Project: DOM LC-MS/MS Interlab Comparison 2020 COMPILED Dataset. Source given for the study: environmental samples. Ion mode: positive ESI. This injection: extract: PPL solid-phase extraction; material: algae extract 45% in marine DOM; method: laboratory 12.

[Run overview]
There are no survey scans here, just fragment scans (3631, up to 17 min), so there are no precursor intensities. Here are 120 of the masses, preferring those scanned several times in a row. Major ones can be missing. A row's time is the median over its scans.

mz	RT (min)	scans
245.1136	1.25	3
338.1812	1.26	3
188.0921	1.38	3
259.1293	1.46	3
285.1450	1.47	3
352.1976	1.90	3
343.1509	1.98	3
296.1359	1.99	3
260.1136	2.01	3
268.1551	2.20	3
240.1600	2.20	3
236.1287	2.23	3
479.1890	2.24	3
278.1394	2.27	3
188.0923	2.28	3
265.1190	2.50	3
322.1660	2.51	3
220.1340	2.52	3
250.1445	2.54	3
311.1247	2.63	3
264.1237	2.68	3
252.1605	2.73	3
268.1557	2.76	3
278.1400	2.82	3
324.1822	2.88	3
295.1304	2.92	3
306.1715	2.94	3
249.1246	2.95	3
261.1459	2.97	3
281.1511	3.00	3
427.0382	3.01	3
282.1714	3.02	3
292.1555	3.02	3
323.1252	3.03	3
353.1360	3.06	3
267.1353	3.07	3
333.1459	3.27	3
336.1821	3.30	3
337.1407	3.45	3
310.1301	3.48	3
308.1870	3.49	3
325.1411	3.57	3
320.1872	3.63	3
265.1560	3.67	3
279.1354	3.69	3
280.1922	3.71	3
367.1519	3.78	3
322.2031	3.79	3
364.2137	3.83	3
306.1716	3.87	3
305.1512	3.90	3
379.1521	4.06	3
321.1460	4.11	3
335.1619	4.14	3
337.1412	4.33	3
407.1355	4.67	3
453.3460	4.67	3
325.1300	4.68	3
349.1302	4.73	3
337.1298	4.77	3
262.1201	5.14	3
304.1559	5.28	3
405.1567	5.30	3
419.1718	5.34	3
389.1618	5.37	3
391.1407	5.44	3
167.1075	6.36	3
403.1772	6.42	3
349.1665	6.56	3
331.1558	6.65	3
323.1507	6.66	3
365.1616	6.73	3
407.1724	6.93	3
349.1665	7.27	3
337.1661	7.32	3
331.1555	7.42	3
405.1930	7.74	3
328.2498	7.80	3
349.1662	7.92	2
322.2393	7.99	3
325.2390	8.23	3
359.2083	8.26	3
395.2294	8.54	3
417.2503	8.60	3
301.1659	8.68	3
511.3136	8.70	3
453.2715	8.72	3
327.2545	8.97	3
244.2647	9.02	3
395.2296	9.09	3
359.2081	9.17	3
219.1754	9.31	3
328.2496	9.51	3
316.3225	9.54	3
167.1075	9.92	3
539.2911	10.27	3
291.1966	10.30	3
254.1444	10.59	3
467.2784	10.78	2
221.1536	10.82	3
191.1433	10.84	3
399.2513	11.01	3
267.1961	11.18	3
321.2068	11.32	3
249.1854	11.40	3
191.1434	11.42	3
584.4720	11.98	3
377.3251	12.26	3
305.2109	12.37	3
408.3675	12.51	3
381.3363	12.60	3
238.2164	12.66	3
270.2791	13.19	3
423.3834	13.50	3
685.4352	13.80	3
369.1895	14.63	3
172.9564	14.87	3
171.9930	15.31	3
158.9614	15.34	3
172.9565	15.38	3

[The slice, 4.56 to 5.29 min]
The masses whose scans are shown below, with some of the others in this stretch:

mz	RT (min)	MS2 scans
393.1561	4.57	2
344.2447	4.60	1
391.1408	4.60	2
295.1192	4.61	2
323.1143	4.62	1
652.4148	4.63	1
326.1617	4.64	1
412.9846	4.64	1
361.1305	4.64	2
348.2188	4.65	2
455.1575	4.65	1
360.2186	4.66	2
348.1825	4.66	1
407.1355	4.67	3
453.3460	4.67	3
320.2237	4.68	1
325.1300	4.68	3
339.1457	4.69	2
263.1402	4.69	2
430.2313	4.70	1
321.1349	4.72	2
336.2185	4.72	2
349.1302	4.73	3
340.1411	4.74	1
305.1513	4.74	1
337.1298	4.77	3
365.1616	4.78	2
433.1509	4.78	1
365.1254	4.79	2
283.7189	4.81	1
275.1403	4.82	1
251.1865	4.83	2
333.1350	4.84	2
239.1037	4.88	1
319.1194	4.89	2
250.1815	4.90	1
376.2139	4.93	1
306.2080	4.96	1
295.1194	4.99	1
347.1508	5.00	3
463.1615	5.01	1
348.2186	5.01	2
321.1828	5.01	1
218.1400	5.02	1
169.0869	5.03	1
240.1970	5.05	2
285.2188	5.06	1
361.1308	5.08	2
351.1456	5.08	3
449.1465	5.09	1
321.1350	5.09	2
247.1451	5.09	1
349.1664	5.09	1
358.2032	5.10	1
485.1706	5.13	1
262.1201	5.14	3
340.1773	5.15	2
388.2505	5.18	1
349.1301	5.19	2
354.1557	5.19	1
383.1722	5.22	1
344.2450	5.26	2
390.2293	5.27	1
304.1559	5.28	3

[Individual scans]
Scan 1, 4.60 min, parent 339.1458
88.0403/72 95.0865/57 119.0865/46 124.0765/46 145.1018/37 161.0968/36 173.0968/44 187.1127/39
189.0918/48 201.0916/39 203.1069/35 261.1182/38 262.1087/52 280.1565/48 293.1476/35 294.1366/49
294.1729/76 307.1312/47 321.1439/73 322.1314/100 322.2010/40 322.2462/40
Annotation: Likely formula C17H22O7 ([M+H]+, ion C17H23O7+).

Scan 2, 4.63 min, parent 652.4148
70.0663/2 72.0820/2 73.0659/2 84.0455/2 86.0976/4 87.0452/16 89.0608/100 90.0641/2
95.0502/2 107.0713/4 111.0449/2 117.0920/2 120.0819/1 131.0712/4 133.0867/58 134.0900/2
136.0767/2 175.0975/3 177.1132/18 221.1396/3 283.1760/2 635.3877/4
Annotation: Level 3: C28H58O15 | [M+NH4]+ | HO-PEG14-OH or isomer | OCCOCCOCCOCCOCCOCCOCCOCCOCCOCCOCCOCCOCCOCCO.
Peak assignments:
  73.0659 C4H9O+
  87.0452 C4H7O2+
  89.0608 C4H9O2+
  117.0920 C6H13O2+
  131.0712 C6H11O3+
  175.0975 C8H15O4+
  177.1132 C8H17O4+
  221.1396 C10H21O5+
  635.3877 C28H59O15+ (loss of NH3)

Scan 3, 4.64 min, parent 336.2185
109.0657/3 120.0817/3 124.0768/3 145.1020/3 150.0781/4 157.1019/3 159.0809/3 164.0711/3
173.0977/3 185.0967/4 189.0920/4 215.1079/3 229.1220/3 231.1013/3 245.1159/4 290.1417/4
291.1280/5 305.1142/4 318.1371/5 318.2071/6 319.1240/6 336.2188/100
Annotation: The ion is C19H30NO4+.

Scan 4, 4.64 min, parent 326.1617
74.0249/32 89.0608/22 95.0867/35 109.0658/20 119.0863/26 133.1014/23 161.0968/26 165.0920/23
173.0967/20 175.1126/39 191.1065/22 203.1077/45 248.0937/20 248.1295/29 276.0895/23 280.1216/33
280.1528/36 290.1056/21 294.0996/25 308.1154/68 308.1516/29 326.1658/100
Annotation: Precursor loses H2O to 308.1516. Fragments with one fitting formula: 119.0863 C9H11+, 109.0658 C7H9O+, 95.0867 C7H11+, 89.0608 C4H9O2+, 74.0249 C2H4NO2+. Possible markers: 89.0608 (polyethylene glycol unit).

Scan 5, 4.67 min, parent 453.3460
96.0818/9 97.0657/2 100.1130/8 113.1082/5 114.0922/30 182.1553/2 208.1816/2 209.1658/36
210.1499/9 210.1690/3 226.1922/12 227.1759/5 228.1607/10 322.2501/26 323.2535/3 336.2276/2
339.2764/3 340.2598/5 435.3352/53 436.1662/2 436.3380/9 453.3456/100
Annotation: The ion is C24H45N4O4+. Confidence 0.99. Likely class: Lactams.
Peak assignments:
  96.0818 C6H10N+
  97.0657 C6H9O+
  100.1130 C6H14N+
  113.1082 C6H13N2+
  114.0922 C6H12NO+
  182.1553 C11H20NO+
  208.1816 C12H22N3+
  209.1658 C12H21N2O+
  210.1499 C12H20NO2+
  226.1922 C12H24N3O+
  227.1759 C12H23N2O2+
  228.1607 C12H22NO3+
  322.2501 C18H32N3O2+
  339.2764 C18H35N4O2+
  340.2598 C18H34N3O3+
  435.3352 C24H43N4O3+ (loss of H2O)
  453.3456 precursor

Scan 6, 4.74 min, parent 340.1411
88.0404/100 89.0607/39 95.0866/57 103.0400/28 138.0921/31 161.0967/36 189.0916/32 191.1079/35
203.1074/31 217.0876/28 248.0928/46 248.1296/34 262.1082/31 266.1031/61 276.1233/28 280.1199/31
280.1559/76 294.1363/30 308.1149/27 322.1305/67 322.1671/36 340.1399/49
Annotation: Likely formula C16H21NO7 ([M+H]+, ion C16H22NO7+). Confidence 0.93.
Peak assignments:
  88.0404 C3H6NO2+
  89.0607 C4H9O2+
  95.0866 C7H11+
  103.0400 C4H7O3+
  138.0921 C8H12NO+
  161.0967 C11H13O+
  189.0916 C12H13O2+
  191.1079 C12H15O2+
  203.1074 C13H15O2+
  217.0876 C13H13O3+
  248.0928 C13H14NO4+ (loss of C3H8O3)
  248.1296 C14H18NO3+ (loss of C2H4O4)
  262.1082 C14H16NO4+ (loss of C2H6O3)
  266.1031 C13H16NO5+ (loss of C3H6O2)
  276.1233 C15H18NO4+ (loss of CH2O2 + H2O)
  280.1199 C14H18NO5+ (loss of C2H4O2)
  294.1363 C15H20NO5+ (loss of CH2O2)
  308.1149 C15H18NO6+ (loss of CH4O)
  322.1305 C16H20NO6+ (loss of H2O)
  340.1399 precursor

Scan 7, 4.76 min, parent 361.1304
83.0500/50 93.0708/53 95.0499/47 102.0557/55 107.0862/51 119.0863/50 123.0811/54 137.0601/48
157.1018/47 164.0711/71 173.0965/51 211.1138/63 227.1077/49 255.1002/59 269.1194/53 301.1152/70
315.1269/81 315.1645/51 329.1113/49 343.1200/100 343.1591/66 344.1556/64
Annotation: Appears at about the same time as scan 1, and together they fit one molecule, C17H22O7, as [M+H]+ there and [M+Na]+ here. From this scan alone: The ion is C19H21O7+. Confidence 0.93.
Peak assignments:
  83.0500 C5H7O+
  93.0708 C7H9+
  95.0499 C6H7O+
  107.0862 C8H11+
  119.0863 C9H11+
  137.0601 C8H9O2+
  157.1018 C12H13+
  173.0965 C12H13O+
  211.1138 C15H15O+
  227.1077 C15H15O2+
  269.1194 C17H17O3+ (loss of C2H4O4)
  343.1200 C19H19O6+ (loss of H2O)

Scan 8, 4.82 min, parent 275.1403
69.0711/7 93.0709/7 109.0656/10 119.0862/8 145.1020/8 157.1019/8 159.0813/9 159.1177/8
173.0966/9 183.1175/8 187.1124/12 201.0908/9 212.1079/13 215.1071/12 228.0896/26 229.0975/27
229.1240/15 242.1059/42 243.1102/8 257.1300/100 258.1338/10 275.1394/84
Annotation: The ion is C15H19N2O3+. Confidence 1.00.
Peak assignments:
  69.0711 C5H9+
  93.0709 C7H9+
  109.0656 C7H9O+
  119.0862 C9H11+
  145.1020 C11H13+
  157.1019 C12H13+
  159.0813 C11H11O+
  159.1177 C12H15+
  173.0966 C12H13O+
  183.1175 C14H15+ (loss of CH4N2O3)
  187.1124 C13H15O+ (loss of C2H4N2O2)
  212.1079 C14H14NO+ (loss of CH5NO2)
  215.1071 C14H15O2+ (loss of CH4N2O)
  228.0896 C13H12N2O2+•
  229.0975 C13H13N2O2+ (loss of C2H6O)
  242.1059 C14H14N2O2+•
  257.1300 C15H17N2O2+ (loss of H2O)
  275.1394 precursor

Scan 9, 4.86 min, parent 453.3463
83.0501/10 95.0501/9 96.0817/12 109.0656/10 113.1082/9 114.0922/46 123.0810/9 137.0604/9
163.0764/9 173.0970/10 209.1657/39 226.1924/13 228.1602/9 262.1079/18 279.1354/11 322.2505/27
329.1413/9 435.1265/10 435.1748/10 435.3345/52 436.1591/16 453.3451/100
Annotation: Tentative composition C24H45N4O4+. This scan alone may not settle the call. Confidence 0.75.
Peak assignments:
  83.0501 C5H7O+
  95.0501 C6H7O+
  96.0817 C6H10N+
  109.0656 C7H9O+
  113.1082 C6H13N2+
  114.0922 C6H12NO+
  137.0604 C8H9O2+
  163.0764 C10H11O2+
  173.0970 C12H13O+
  209.1657 C12H21N2O+
  226.1924 C12H24N3O+
  228.1602 C12H22NO3+
  322.2505 C18H32N3O2+
  435.3345 C24H43N4O3+ (loss of H2O)
  453.3451 precursor

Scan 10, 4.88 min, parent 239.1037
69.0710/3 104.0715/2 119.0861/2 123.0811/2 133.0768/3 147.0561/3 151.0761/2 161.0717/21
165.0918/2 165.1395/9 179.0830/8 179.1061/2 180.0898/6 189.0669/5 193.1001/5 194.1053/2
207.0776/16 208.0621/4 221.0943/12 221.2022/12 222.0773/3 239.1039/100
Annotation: The ion is C11H15N2O4+. Confidence 1.00.
Peak assignments:
  69.0710 C5H9+
  104.0715 C4H10NO2+
  119.0861 C9H11+
  133.0768 C8H9N2+
  147.0561 C8H7N2O+ (loss of C3H8O3)
  151.0761 C9H11O2+ (loss of C2H4N2O2)
  161.0717 C9H9N2O+ (loss of C2H6O3)
  165.0918 C10H13O2+ (loss of CH2N2O2)
  179.0830 C9H11N2O2+ (loss of C2H4O2)
  180.0898 C9H12N2O2+•
  189.0669 C10H9N2O2+
  207.0776 C10H11N2O3+ (loss of CH4O)
  208.0621 C10H10NO4+ (loss of CH5N)
  221.0943 C11H13N2O3+ (loss of H2O)
  222.0773 C11H12NO4+ (loss of NH3)
  239.1039 precursor

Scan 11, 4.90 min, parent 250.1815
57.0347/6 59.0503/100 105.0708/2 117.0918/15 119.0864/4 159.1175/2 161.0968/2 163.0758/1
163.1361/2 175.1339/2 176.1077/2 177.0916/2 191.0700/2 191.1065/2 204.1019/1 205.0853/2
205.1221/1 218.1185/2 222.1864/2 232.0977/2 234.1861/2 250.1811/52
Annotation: The ion is C15H24NO2+. Confidence 0.99.
Peak assignments:
  57.0347 C3H5O+
  59.0503 C3H7O+
  117.0918 C6H13O2+
  119.0864 C9H11+
  250.1811 precursor

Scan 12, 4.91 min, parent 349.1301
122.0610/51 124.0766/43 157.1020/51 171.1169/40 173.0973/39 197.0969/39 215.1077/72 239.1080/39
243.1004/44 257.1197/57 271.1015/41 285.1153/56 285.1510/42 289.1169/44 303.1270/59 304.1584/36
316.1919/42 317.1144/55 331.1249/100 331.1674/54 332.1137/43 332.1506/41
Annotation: Likely formula C18H20O7 ([M+H]+, ion C18H21O7+). Confidence 0.77.
Peak assignments:
  157.1020 C12H13+
  171.1169 C13H15+
  173.0973 C12H13O+
  197.0969 C14H13O+
  215.1077 C14H15O2+
  239.1080 C16H15O2+
  257.1197 C16H17O3+ (loss of C2H4O4)
  285.1153 C17H17O4+ (loss of CH2O2 + H2O)

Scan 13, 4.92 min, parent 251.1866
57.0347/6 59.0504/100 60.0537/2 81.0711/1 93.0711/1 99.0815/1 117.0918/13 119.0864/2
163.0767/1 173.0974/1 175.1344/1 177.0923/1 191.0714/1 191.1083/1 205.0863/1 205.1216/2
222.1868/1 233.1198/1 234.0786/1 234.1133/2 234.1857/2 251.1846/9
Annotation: [M+H]+ of C12H26O5; best candidate, uncertain: Tetrapropylene glycol, CC(O)COC(C)COC(C)COC(C)CO. Confidence 0.52.
Possible structures for C12H26O5 [M+H]+ (probability):
  52% Tetrapropylene glycol, CC(O)COC(C)COC(C)COC(C)CO
  7% CC(O)COCC(C)OC(C)COCC(C)O
  6% 1-[2-[2-(2-hydroxypropoxy)propoxy]propoxy]propan-2-ol, CC(O)COCC(C)OCC(C)OCC(C)O
  4% 3-[3-[3-(3-hydroxypropoxy)propoxy]propoxy]propan-1-ol, OCCCOCCCOCCCOCCCO
  31% none of these
Peak assignments:
  57.0347 C3H5O+
  59.0504 C3H7O+
  117.0918 C6H13O2+
  251.1846 precursor

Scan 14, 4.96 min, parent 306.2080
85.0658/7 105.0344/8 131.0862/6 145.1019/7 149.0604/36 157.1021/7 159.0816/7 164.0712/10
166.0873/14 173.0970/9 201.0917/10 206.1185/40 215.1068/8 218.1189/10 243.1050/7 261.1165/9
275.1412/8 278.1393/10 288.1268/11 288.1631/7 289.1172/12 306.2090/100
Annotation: The ion is C18H28NO3+. Confidence 0.99.
Peak assignments:
  85.0658 C5H9O+
  105.0344 C7H5O+
  131.0862 C10H11+
  145.1019 C11H13+
  149.0604 C9H9O2+
  157.1021 C12H13+
  159.0816 C11H11O+
  164.0712 C9H10NO2+
  166.0873 C9H12NO2+
  173.0970 C12H13O+
  206.1185 C12H16NO2+
  218.1189 C13H16NO2+ (loss of C5H12O)
  306.2090 precursor

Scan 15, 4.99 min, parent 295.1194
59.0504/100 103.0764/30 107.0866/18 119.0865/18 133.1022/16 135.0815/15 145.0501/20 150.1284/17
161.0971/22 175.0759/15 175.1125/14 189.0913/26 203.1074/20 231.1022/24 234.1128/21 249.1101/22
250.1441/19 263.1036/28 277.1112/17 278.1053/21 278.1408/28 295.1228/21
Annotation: Tentative composition C15H19O6+. Confidence 0.84.
Possible structures for C15H18O6 [M+H]+ (probability):
  14% Merrilactone A, CC12OC3C4(C)C(=O)OCC4(C)C4(CC1O)OC(=O)CC324
  86% none of these
Peak assignments:
  59.0504 C3H7O+
  103.0764 C5H11O2+
  107.0866 C8H11+
  119.0865 C9H11+
  145.0501 C6H9O4+
  161.0971 C11H13O+
  175.0759 C11H11O2+
  175.1125 C12H15O+
  189.0913 C12H13O2+
  203.1074 C13H15O2+ (loss of C2H4O4)
  231.1022 C14H15O3+ (loss of CH2O2 + H2O)
  295.1228 precursor

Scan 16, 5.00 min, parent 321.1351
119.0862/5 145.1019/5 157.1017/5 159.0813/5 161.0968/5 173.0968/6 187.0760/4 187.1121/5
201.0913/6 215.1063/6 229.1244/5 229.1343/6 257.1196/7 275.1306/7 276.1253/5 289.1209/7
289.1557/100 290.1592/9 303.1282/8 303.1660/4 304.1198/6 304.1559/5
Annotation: Likely formula C17H20O6 ([M+H]+, ion C17H21O6+).

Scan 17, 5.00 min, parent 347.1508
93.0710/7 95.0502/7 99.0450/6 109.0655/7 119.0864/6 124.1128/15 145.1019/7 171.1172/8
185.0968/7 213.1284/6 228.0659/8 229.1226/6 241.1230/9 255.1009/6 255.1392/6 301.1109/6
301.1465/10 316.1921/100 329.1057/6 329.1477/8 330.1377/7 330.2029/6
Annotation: Likely formula C19H22O6 ([M+H]+, ion C19H23O6+).

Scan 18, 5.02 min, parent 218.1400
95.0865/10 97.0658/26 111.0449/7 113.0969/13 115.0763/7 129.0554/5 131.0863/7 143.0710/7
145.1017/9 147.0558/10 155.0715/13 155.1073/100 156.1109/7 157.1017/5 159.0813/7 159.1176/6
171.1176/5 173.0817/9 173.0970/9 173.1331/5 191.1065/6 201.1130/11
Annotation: The ion is C10H20NO4+. Confidence 0.99.
Peak assignments:
  95.0865 C7H11+
  97.0658 C6H9O+
  111.0449 C6H7O2+
  113.0969 C7H13O+
  115.0763 C6H11O2+
  129.0554 C6H9O3+ (loss of C4H11NO)
  143.0710 C7H11O3+ (loss of C3H9NO)
  155.0715 C8H11O3+
  155.1073 C9H15O2+ (loss of CH5NO2)
  173.0817 C8H13O4+ (loss of C2H7N)
  201.1130 C10H17O4+ (loss of NH3)

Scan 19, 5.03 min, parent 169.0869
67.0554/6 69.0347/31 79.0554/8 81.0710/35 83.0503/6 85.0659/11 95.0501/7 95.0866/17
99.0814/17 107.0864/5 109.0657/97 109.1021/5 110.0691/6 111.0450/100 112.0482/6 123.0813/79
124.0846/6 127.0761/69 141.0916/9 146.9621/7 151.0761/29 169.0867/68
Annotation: The ion is C9H13O3+. Confidence 1.00.
Possible structures for C9H12O3 [M+H]+ (probability):
  9% 3-methyl-2-(3-oxobutyl)-2H-furan-5-one, CC(=O)CCC1OC(=O)C=C1C
  4% Epoxyoxophorone, CC1(C)CC(=O)C2OC2(C)C1=O
  3% 2-(3-oxobutyl)cyclopentane-1,3-dione, CC(=O)CCC1C(=O)CCC1=O
  3% CC(=O)CCC1=C(C)COC1=O (in silico)
  81% none of these
Peak assignments:
  67.0554 C5H7+
  69.0347 C4H5O+
  79.0554 C6H7+ (loss of C3H6O3)
  81.0710 C6H9+ (loss of C3H4O3)
  83.0503 C5H7O+ (loss of C4H6O2)
  85.0659 C5H9O+ (loss of C4H4O2)
  95.0501 C6H7O+ (loss of C3H6O2)
  95.0866 C7H11+ (loss of C2H2O3)
  99.0814 C6H11O+ (loss of C3H2O2)
  107.0864 C8H11+ (loss of CH2O3)
  109.0657 C7H9O+ (loss of C2H4O2)
  111.0450 C6H7O2+ (loss of C3H6O)
  127.0761 C7H11O2+ (loss of C2H2O)
  141.0916 C8H13O2+ (loss of CO)
  151.0761 C9H11O2+ (loss of H2O)
  169.0867 precursor

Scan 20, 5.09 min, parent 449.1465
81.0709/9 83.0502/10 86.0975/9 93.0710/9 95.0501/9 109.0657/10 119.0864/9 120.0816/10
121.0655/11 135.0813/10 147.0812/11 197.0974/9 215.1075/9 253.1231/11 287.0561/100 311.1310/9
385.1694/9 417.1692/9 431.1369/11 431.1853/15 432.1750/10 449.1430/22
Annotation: Tentative composition C22H25O10+. Confidence 0.80.
Peak assignments:
  81.0709 C6H9+
  83.0502 C5H7O+
  93.0710 C7H9+
  95.0501 C6H7O+
  109.0657 C7H9O+
  119.0864 C9H11+
  121.0655 C8H9O+
  147.0812 C10H11O+
  197.0974 C14H13O+
  215.1075 C14H15O2+
  253.1231 C17H17O2+
  287.0561 C15H11O6+
  311.1310 C19H19O4+
  431.1369 C22H23O9+ (loss of H2O)
  449.1430 precursor

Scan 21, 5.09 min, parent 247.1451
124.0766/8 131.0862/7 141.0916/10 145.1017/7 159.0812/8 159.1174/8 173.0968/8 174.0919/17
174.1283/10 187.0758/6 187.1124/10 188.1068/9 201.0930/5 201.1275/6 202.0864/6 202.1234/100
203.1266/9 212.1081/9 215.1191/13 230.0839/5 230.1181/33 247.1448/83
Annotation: The ion is C14H19N2O2+. Confidence 1.00.
Peak assignments:
  124.0766 C7H10NO+
  131.0862 C10H11+
  141.0916 C8H13O2+
  145.1017 C11H13+
  159.0812 C11H11O+ (loss of C3H8N2O)
  159.1174 C12H15+ (loss of C2H4N2O2)
  173.0968 C12H13O+ (loss of C2H6N2O)
  174.0919 C11H12NO+ (loss of C3H7NO)
  174.1283 C12H16N+ (loss of C2H3NO2)
  187.0758 C12H11O2+ (loss of C2H8N2)
  187.1124 C13H15O+ (loss of CH4N2O)
  201.0930 C13H13O2+ (loss of CH6N2)
  202.0864 C12H12NO2+ (loss of C2H7N)
  202.1234 C13H16NO+ (loss of CH3NO)
  212.1081 C14H14NO+ (loss of H2O + NH3)
  215.1191 C13H15N2O+ (loss of CH4O)
  230.1181 C14H16NO2+ (loss of NH3)
  247.1448 precursor

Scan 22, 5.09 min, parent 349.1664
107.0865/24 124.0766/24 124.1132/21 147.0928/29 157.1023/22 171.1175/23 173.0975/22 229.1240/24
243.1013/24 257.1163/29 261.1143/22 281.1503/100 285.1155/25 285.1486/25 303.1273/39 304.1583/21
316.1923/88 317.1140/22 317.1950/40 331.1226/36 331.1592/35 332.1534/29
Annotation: Likely formula C19H24O6 ([M+H]+, ion C19H25O6+).

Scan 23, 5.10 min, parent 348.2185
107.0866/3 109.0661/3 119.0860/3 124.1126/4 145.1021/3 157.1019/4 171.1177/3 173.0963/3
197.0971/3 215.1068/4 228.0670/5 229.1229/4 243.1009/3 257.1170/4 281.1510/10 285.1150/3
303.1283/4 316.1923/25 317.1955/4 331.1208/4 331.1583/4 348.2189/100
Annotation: The ion is C20H30NO4+. Confidence 0.96.
Peak assignments:
  107.0866 C8H11+
  109.0661 C7H9O+
  119.0860 C9H11+
  124.1126 C8H14N+
  145.1021 C11H13+
  157.1019 C12H13+
  171.1177 C13H15+
  173.0963 C12H13O+
  215.1068 C14H15O2+
  229.1229 C15H17O2+
  316.1923 C19H26NO3+ (loss of CH4O)
  348.2189 precursor

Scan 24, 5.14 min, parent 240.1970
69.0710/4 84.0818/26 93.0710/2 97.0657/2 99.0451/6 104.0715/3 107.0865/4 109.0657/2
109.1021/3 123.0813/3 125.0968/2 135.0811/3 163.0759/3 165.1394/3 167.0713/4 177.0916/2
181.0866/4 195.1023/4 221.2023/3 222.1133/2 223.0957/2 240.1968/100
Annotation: The ion is C14H26NO2+. Confidence 0.97.
Peak assignments:
  69.0710 C5H9+
  84.0818 C5H10N+
  93.0710 C7H9+
  97.0657 C6H9O+
  99.0451 C5H7O2+
  104.0715 C4H10NO2+
  107.0865 C8H11+
  109.0657 C7H9O+
  109.1021 C8H13+
  125.0968 C8H13O+
  240.1968 precursor

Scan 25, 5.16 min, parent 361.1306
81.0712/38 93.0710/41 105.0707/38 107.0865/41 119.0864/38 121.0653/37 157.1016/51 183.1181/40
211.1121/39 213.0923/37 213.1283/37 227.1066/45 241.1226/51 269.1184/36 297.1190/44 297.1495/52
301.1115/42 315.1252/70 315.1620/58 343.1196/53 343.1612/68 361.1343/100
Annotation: The ion is C19H21O7+. Confidence 0.97.
Peak assignments:
  81.0712 C6H9+
  93.0710 C7H9+
  105.0707 C8H9+
  107.0865 C8H11+
  119.0864 C9H11+
  121.0653 C8H9O+
  157.1016 C12H13+
  183.1181 C14H15+
  211.1121 C15H15O+
  213.0923 C14H13O2+
  213.1283 C15H17O+
  227.1066 C15H15O2+
  241.1226 C16H17O2+
  269.1184 C17H17O3+ (loss of C2H4O4)
  315.1252 C18H19O5+ (loss of CH2O2)
  343.1196 C19H19O6+ (loss of H2O)
  361.1343 precursor

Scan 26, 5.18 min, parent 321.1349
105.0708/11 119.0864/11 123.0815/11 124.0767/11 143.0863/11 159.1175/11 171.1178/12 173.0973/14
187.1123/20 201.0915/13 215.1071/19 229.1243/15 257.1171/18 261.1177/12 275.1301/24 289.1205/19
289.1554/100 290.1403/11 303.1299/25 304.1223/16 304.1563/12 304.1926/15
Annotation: Precursor loses CH2O2 to 275.1301. Fragments with one fitting formula: 171.1178 C13H15+, 159.1175 C12H15+, 143.0863 C11H11+, 124.0767 C7H10NO+, 119.0864 C9H11+, 105.0708 C8H9+.

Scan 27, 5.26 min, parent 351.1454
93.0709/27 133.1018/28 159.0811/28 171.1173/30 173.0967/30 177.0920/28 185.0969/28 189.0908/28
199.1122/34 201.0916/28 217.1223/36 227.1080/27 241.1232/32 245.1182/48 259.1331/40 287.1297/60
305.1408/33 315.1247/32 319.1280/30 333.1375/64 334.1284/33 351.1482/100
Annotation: Likely formula C18H22O7 ([M+H]+, ion C18H23O7+). Confidence 0.90.
Peak assignments:
  93.0709 C7H9+
  159.0811 C11H11O+
  171.1173 C13H15+
  173.0967 C12H13O+
  177.0920 C11H13O2+
  185.0969 C13H13O+
  199.1122 C14H15O+
  201.0916 C13H13O2+
  217.1223 C14H17O2+
  227.1080 C15H15O2+
  241.1232 C16H17O2+
  245.1182 C15H17O3+
  259.1331 C16H19O3+ (loss of C2H4O4)
  287.1297 C17H19O4+ (loss of CH2O2 + H2O)
  305.1408 C17H21O5+ (loss of CH2O2)
  315.1247 C18H19O5+ (loss of 2 H2O)
  351.1482 precursor

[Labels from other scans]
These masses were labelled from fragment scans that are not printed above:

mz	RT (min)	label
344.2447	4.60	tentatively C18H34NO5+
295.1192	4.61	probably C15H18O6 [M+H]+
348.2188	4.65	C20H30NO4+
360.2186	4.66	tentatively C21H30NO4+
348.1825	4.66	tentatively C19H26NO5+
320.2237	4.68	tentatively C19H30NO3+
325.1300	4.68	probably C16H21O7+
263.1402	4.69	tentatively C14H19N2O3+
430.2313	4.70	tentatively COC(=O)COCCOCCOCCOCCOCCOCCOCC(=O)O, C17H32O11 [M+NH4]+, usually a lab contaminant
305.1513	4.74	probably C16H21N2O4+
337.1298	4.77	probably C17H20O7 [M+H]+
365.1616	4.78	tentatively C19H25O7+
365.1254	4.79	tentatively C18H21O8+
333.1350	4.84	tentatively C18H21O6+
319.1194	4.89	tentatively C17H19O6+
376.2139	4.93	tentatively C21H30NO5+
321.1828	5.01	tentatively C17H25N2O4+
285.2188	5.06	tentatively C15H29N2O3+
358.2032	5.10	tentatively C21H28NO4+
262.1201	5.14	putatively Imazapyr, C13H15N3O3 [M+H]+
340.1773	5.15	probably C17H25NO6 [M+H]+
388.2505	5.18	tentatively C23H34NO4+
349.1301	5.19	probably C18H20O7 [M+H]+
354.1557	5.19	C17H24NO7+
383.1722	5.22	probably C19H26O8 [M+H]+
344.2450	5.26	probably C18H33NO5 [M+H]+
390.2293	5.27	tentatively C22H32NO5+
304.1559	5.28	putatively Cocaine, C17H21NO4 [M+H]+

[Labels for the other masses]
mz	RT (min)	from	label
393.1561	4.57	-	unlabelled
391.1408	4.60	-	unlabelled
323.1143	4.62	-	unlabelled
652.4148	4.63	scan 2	tentatively HO-PEG14-OH or an isomer, C28H58O15 [M+NH4]+, usually a lab contaminant
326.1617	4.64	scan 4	unlabelled
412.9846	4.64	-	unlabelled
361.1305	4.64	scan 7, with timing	C19H21O7+, though it may just be [M+Na]+ of the molecule that gives 339.1457 (C17H22O7)
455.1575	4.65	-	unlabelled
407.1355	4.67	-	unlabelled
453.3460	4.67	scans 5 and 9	C24H45N4O4+
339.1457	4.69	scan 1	probably C17H22O7 [M+H]+
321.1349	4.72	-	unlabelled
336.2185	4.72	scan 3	probably C19H30NO4+
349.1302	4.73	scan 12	probably C18H20O7 [M+H]+
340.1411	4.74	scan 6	probably C16H21NO7 [M+H]+
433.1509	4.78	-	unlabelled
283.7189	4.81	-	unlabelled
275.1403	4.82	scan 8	C15H19N2O3+
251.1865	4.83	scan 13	tentatively Tetrapropylene glycol, C12H26O5 [M+H]+, usually a lab contaminant
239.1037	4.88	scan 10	C11H15N2O4+
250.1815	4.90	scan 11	C15H24NO2+
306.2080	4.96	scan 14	C18H28NO3+
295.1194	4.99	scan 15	tentatively C15H19O6+
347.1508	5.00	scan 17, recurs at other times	probably C19H22O6 [M+H]+ (perhaps background, or a peak's tail)
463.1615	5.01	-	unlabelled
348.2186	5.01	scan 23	C20H30NO4+
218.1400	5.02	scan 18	C10H20NO4+
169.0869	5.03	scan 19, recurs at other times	C9H13O3+ (perhaps background, or a peak's tail)
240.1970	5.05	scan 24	C14H26NO2+
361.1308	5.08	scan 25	C19H21O7+
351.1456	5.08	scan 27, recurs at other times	probably C18H22O7 [M+H]+ (perhaps background, or a peak's tail)
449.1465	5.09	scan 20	tentatively C22H25O10+
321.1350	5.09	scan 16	probably C17H20O6 [M+H]+
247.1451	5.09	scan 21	C14H19N2O2+
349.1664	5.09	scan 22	probably C19H24O6 [M+H]+
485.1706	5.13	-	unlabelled